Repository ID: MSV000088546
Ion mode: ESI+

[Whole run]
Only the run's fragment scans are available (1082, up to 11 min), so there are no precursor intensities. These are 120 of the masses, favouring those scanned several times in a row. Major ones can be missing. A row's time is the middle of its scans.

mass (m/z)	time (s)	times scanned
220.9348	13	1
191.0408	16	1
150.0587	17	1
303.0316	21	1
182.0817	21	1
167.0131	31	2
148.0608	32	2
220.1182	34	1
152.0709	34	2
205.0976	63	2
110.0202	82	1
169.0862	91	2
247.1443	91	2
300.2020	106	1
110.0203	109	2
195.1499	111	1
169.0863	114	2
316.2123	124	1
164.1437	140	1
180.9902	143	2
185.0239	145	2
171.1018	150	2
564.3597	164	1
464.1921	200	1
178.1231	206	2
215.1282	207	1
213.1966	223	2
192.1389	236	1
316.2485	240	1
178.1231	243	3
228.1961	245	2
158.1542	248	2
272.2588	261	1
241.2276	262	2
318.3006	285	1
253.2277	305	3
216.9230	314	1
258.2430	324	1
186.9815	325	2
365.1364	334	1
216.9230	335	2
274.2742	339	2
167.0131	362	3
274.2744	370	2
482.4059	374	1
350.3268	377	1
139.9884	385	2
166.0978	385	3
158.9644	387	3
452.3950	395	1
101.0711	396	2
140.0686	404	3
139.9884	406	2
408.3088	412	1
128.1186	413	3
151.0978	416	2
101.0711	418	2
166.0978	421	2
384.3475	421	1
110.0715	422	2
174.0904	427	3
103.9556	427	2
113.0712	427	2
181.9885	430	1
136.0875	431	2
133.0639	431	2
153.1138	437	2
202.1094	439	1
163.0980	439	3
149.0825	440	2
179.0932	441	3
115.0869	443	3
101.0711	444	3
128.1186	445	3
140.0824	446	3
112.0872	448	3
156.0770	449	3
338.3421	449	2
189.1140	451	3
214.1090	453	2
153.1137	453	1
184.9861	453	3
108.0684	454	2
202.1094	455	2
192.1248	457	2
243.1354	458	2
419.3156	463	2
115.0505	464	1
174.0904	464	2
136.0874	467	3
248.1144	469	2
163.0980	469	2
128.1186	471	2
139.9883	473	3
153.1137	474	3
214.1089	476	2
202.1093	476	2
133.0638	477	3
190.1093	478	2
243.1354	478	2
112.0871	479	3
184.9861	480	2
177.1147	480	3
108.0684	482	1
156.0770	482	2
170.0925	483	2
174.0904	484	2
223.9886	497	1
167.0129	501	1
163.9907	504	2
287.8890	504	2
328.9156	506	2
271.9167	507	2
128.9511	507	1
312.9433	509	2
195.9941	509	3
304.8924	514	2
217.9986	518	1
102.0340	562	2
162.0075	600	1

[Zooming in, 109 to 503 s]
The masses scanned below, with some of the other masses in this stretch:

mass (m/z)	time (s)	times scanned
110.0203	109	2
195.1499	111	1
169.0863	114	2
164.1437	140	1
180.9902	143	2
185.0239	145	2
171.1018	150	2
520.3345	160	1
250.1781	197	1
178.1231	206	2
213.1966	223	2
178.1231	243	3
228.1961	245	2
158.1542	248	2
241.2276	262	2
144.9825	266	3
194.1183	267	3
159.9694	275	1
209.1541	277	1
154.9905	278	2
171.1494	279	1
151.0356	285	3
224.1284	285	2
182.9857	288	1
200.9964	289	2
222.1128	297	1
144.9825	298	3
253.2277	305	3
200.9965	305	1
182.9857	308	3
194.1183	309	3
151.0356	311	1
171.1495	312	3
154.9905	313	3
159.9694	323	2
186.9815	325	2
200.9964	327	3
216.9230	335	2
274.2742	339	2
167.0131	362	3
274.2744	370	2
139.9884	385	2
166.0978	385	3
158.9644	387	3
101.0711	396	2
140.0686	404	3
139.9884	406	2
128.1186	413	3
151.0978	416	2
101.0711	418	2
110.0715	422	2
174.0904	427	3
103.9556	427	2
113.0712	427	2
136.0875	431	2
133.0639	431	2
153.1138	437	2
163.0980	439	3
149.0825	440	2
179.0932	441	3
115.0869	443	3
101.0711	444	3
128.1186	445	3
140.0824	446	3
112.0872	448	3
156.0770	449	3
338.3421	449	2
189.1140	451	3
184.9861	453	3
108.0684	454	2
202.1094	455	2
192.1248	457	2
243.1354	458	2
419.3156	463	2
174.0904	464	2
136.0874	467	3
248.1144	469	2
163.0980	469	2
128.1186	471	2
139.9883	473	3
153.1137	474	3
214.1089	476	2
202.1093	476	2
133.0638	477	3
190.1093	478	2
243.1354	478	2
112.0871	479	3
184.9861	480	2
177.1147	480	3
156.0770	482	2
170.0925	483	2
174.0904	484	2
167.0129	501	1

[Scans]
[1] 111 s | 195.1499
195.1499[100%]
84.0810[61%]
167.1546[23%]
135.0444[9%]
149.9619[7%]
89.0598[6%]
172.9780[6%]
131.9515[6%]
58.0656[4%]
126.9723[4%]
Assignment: Precursor loses CO to 167.1546. Fragment formulas: 167.1546 C10H19N2+, 84.0810 C5H10N+, 58.0656 C3H8N+. Best ion formula, uncertain: C11H19N2O+.

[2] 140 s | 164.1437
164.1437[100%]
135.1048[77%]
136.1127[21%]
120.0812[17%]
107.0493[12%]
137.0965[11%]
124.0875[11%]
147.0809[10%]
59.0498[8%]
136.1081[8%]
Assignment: Precursor loses C2H4 to 136.1127. Best ion formula, uncertain: C11H18N+. The call may need more than this one scan.
Candidates for C11H17N [M+H]+, with the chance of each: 0.35 N,N-diethyl-3-methylaniline, CCN(CC)c1cccc(C)c1; 0.03 N,N-diethyl-4-methylaniline, CCN(CC)c1ccc(C)cc1; 0.62 not listed

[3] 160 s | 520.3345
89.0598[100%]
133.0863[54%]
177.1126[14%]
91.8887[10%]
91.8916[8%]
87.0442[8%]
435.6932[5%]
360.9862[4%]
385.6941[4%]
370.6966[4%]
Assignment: Best ion formula, uncertain: C22H50NO12+. This ion alone may not settle the call.

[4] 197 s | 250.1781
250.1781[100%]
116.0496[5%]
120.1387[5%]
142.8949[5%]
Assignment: Best ion formula, uncertain: C13H25NNaO2+.

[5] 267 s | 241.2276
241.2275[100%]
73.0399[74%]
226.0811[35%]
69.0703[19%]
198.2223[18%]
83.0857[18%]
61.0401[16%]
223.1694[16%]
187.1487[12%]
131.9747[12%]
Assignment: Precursor loses HNCO to 198.2223. Likely formula C14H28N2O ([M+H]+, ion C14H29N2O+).
Candidates for C14H28N2O [M+H]+, with the chance of each: 0.08 5,5-dipentyl-1,3-diazinan-2-one, CCCCCC1(CCCCC)CNC(=O)NC1; 0.08 4-undecylimidazolidin-2-one, CCCCCCCCCCCC1CNC(=O)N1; 0.84 not listed

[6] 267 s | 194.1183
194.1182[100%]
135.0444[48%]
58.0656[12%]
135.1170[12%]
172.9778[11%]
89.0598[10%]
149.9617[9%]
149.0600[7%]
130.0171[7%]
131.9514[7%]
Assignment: Precursor loses C2H7N to 149.0600, C3H9N to 135.0444. Fragments: 149.0600 C9H9O2+, 135.1170 C10H15+, 135.0444 C8H7O2+, 58.0656 C3H8N+. Best ion formula, uncertain: C11H16NO2+.
Candidates for C11H16NO2 [M]+, with the chance of each: 0.47 (3-carboxyphenyl)methyl-trimethylazanium, C[N+](C)(C)Cc1cccc(C(=O)O)c1; 0.05 (4-carboxyphenyl)methyl-trimethylazanium, C[N+](C)(C)Cc1ccc(C(=O)O)cc1; 0.48 not listed

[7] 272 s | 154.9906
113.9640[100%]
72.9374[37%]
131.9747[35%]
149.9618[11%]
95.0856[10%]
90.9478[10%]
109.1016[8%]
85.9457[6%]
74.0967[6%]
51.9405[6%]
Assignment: Likely inorganic or metal-containing ion.

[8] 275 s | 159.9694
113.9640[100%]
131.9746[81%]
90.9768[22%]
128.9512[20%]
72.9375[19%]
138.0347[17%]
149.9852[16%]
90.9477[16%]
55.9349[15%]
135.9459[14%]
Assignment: Likely inorganic or metal-containing ion.

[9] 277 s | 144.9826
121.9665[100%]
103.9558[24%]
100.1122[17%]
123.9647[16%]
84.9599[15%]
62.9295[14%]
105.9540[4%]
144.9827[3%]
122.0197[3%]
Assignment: Likely inorganic or metal-containing ion.

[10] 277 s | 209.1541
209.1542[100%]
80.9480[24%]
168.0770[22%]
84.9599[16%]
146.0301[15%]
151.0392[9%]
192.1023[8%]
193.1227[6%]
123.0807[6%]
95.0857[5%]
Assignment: The ion is C13H21O2+. A better scan would help confirm this.

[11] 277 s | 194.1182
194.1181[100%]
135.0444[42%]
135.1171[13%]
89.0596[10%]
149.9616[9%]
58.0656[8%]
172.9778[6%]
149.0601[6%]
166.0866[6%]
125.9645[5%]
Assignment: Precursor loses C2H4 to 166.0866, C2H7N to 149.0601, C3H9N to 135.0444. Best ion formula, uncertain: C11H16NO2+.
Candidates for C11H16NO2 [M]+, with the chance of each: 0.47 (3-carboxyphenyl)methyl-trimethylazanium, C[N+](C)(C)Cc1cccc(C(=O)O)c1; 0.05 (4-carboxyphenyl)methyl-trimethylazanium, C[N+](C)(C)Cc1ccc(C(=O)O)cc1; 0.48 not listed

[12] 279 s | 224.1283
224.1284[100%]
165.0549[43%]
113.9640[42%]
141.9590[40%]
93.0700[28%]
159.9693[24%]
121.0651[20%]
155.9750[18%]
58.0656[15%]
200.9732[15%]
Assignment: Precursor loses C3H9N to 165.0549. The ion is C12H18NO3+.

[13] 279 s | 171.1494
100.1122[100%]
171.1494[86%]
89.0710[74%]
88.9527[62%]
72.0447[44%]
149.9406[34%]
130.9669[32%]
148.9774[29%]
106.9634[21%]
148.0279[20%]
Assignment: Likely formula C9H18N2O ([M+H]+, ion C9H19N2O+).
Candidates for C9H18N2O [M+H]+, with the chance of each: 0.31 3-Cyclohexyl-1,1-dimethylurea, CN(C)C(=O)NC1CCCCC1; 0.04 1-Cyclohexyl-3-ethylurea, CCNC(=O)NC1CCCCC1; 0.65 not listed

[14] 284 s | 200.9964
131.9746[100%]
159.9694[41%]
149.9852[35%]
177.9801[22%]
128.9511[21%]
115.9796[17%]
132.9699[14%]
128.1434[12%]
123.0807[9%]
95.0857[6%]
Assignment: Likely inorganic or metal-containing ion.

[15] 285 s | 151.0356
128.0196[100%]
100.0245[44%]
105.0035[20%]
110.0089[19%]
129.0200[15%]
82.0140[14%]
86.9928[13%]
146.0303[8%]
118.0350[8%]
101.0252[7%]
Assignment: Probably not a sample metabolite as such: magnesium adduct ion, MgC5H7N2O2+.

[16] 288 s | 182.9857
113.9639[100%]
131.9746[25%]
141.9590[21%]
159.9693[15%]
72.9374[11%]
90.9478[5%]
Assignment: Likely inorganic or metal-containing ion.

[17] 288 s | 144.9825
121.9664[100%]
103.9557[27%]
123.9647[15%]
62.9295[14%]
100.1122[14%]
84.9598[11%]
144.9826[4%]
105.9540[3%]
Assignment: Likely inorganic or metal-containing ion.

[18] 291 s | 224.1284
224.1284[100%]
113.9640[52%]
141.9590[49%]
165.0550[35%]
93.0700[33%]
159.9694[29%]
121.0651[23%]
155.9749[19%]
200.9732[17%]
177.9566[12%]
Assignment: Precursor loses C3H9N to 165.0550. Fragment formulas: 165.0550 C9H9O3+, 121.0651 C8H9O+, 93.0700 C7H9+. The ion is C12H18NO3+.

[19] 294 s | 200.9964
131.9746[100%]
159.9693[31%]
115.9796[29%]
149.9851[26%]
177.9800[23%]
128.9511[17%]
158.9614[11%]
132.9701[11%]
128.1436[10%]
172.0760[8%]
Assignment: Likely inorganic or metal-containing ion.

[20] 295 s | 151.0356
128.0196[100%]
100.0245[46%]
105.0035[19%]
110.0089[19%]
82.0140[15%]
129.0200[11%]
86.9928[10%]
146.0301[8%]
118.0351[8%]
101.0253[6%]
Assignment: Probably not a sample metabolite as such: magnesium adduct ion, MgC5H7N2O2+.

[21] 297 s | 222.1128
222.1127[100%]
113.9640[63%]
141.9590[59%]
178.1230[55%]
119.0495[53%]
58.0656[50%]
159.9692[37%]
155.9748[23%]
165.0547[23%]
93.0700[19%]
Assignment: Precursor loses CO2 to 178.1230, C5H7NO3 to 93.0700. Peaks explained: 178.1230 C11H16NO+, 165.0547 C9H9O3+, 119.0495 C8H7O+, 58.0656 C3H8N+. Best ion formula, uncertain: C12H16NO3+.

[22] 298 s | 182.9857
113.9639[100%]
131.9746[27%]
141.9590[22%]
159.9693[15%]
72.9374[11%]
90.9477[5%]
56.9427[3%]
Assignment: Likely inorganic or metal-containing ion.

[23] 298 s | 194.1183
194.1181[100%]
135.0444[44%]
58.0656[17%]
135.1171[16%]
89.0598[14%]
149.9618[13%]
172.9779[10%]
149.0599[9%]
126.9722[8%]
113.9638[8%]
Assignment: Precursor loses C2H7N to 149.0599, C3H9N to 135.0444. Assigned ions: 149.0599 C9H9O2+, 135.1171 C10H15+, 135.0444 C8H7O2+, 58.0656 C3H8N+. Best ion formula, uncertain: C11H16NO2+.
Candidates for C11H16NO2 [M]+, with the chance of each: 0.47 (3-carboxyphenyl)methyl-trimethylazanium, C[N+](C)(C)Cc1cccc(C(=O)O)c1; 0.05 (4-carboxyphenyl)methyl-trimethylazanium, C[N+](C)(C)Cc1ccc(C(=O)O)cc1; 0.48 not listed

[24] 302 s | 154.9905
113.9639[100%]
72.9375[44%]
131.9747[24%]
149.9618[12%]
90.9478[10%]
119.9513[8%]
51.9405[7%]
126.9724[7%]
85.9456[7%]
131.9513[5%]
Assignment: Likely inorganic or metal-containing ion.

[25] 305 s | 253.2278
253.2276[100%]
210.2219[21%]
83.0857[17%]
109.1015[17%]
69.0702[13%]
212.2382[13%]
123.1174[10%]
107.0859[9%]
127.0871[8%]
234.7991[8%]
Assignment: Precursor loses HNCO to 210.2219. Best ion formula, uncertain: C15H29N2O+.
Candidates for C15H28N2O [M+H]+, with the chance of each: 0.05 CC(C)C=C1CCCCC1N(C)C(=O)NC(C)C; 0.04 2-[2-[(E)-dec-6-enyl]-1,2-dihydroimidazol-3-yl]ethanol, CCCC=CCCCCCC1NC=CN1CCO; 0.03 CC(CCC1OC1(C)C)CC1N2CCCN1CC2 (in silico); 0.88 not listed

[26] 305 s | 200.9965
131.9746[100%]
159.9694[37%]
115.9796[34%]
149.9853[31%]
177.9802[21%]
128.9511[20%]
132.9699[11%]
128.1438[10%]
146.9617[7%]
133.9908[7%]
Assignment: Likely inorganic or metal-containing ion.

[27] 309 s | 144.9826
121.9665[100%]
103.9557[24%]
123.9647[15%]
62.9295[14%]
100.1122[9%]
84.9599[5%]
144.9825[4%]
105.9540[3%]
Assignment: Likely inorganic or metal-containing ion.

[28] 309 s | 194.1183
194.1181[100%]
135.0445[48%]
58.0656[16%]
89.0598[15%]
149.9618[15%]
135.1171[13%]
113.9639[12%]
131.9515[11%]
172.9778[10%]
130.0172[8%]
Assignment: Precursor loses C3H9N to 135.0445. Likely formula C11H15NO2 ([M+H]+, ion C11H16NO2+).

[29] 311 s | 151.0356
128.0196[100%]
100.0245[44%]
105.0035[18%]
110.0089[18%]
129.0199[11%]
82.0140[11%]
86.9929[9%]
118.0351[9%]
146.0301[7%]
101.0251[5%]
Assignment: Probably not a sample metabolite as such: magnesium adduct ion, MgC5H7N2O2+.

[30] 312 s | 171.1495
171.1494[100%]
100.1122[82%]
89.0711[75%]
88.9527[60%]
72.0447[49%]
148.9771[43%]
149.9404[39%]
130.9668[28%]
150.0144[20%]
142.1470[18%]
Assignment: Likely formula C9H18N2O ([M+H]+, ion C9H19N2O+).
Candidates for C9H18N2O [M+H]+, with the chance of each: 0.31 3-Cyclohexyl-1,1-dimethylurea, CN(C)C(=O)NC1CCCCC1; 0.04 1-Cyclohexyl-3-ethylurea, CCNC(=O)NC1CCCCC1; 0.65 not listed

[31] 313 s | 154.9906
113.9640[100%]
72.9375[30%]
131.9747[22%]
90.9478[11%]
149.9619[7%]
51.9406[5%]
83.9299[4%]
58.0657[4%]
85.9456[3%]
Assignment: Likely inorganic or metal-containing ion.

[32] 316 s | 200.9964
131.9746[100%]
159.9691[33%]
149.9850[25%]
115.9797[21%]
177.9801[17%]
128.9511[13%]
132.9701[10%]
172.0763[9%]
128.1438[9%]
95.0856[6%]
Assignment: Likely inorganic or metal-containing ion.

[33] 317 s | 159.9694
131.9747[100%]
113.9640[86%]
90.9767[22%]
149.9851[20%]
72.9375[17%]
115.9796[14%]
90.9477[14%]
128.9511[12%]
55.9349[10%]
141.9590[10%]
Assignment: Likely inorganic or metal-containing ion.

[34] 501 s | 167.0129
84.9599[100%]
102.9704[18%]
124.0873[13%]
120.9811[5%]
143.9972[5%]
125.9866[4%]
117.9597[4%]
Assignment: Likely inorganic or metal-containing ion.

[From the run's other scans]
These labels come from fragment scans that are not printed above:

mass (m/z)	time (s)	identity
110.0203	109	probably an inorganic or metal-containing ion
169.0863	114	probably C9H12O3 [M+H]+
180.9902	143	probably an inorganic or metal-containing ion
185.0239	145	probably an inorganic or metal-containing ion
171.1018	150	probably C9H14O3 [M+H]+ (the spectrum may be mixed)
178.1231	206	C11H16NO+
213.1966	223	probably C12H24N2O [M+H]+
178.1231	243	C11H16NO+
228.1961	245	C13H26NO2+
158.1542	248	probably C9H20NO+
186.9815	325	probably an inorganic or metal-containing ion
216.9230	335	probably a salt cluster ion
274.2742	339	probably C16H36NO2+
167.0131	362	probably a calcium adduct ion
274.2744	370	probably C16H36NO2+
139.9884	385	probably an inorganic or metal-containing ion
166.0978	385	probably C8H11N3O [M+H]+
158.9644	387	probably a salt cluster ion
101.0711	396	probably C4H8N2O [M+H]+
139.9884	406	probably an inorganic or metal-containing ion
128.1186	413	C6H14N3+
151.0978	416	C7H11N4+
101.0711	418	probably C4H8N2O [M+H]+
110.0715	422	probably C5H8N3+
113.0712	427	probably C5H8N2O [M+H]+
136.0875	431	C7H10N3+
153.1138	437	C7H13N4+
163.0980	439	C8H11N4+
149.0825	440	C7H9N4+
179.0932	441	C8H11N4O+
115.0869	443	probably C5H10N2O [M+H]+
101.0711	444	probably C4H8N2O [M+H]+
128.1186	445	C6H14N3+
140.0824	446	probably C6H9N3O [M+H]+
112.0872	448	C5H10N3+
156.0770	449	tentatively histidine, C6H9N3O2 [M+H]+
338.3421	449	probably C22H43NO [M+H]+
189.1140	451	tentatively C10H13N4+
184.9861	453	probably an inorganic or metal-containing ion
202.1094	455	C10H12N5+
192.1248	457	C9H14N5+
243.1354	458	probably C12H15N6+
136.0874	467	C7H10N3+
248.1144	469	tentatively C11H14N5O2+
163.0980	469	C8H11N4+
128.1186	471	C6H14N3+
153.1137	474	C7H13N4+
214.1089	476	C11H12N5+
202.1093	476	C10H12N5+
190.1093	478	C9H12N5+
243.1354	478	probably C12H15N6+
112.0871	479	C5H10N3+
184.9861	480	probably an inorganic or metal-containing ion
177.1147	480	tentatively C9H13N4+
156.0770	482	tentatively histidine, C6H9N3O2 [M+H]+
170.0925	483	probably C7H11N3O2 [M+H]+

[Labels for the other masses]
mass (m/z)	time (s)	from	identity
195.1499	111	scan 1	tentatively C11H19N2O+
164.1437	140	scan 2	tentatively C11H18N+
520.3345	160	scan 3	tentatively C22H50NO12+
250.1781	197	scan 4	tentatively C13H25NNaO2+
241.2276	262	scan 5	probably C14H28N2O [M+H]+
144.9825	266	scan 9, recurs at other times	probably an inorganic or metal-containing ion (perhaps background, or a peak's tail)
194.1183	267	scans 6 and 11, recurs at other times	tentatively C11H16NO2+ (perhaps background, or a peak's tail)
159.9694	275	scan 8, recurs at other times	probably an inorganic or metal-containing ion (perhaps background, or a peak's tail)
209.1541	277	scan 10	probably C13H21O2+
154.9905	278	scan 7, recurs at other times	probably an inorganic or metal-containing ion (perhaps background, or a peak's tail)
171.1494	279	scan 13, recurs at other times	probably C9H18N2O [M+H]+ (perhaps background, or a peak's tail)
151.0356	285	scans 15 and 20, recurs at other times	probably a magnesium adduct ion (perhaps background, or a peak's tail)
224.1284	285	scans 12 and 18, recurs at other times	probably C12H18NO3+ (perhaps background, or a peak's tail)
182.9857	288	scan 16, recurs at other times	probably an inorganic or metal-containing ion (perhaps background, or a peak's tail)
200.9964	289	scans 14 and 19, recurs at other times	probably an inorganic or metal-containing ion (perhaps background, or a peak's tail)
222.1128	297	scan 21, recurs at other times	tentatively C12H16NO3+ (perhaps background, or a peak's tail)
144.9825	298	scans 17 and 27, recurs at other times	probably an inorganic or metal-containing ion (perhaps background, or a peak's tail)
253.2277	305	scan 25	tentatively C15H29N2O+
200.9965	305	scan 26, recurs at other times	probably an inorganic or metal-containing ion (perhaps background, or a peak's tail)
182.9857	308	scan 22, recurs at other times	probably an inorganic or metal-containing ion (perhaps background, or a peak's tail)
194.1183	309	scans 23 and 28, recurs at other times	probably C11H15NO2 [M+H]+ (perhaps background, or a peak's tail)
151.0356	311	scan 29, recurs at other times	probably a magnesium adduct ion (perhaps background, or a peak's tail)
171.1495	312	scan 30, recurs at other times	probably C9H18N2O [M+H]+ (perhaps background, or a peak's tail)
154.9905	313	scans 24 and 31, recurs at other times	probably an inorganic or metal-containing ion (perhaps background, or a peak's tail)
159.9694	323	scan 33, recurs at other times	probably an inorganic or metal-containing ion (perhaps background, or a peak's tail)
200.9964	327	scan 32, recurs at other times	probably an inorganic or metal-containing ion (perhaps background, or a peak's tail)
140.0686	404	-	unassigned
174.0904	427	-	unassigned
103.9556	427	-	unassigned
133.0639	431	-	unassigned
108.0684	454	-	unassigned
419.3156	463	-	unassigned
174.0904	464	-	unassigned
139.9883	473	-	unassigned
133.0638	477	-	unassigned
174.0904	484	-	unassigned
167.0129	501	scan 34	probably an inorganic or metal-containing ion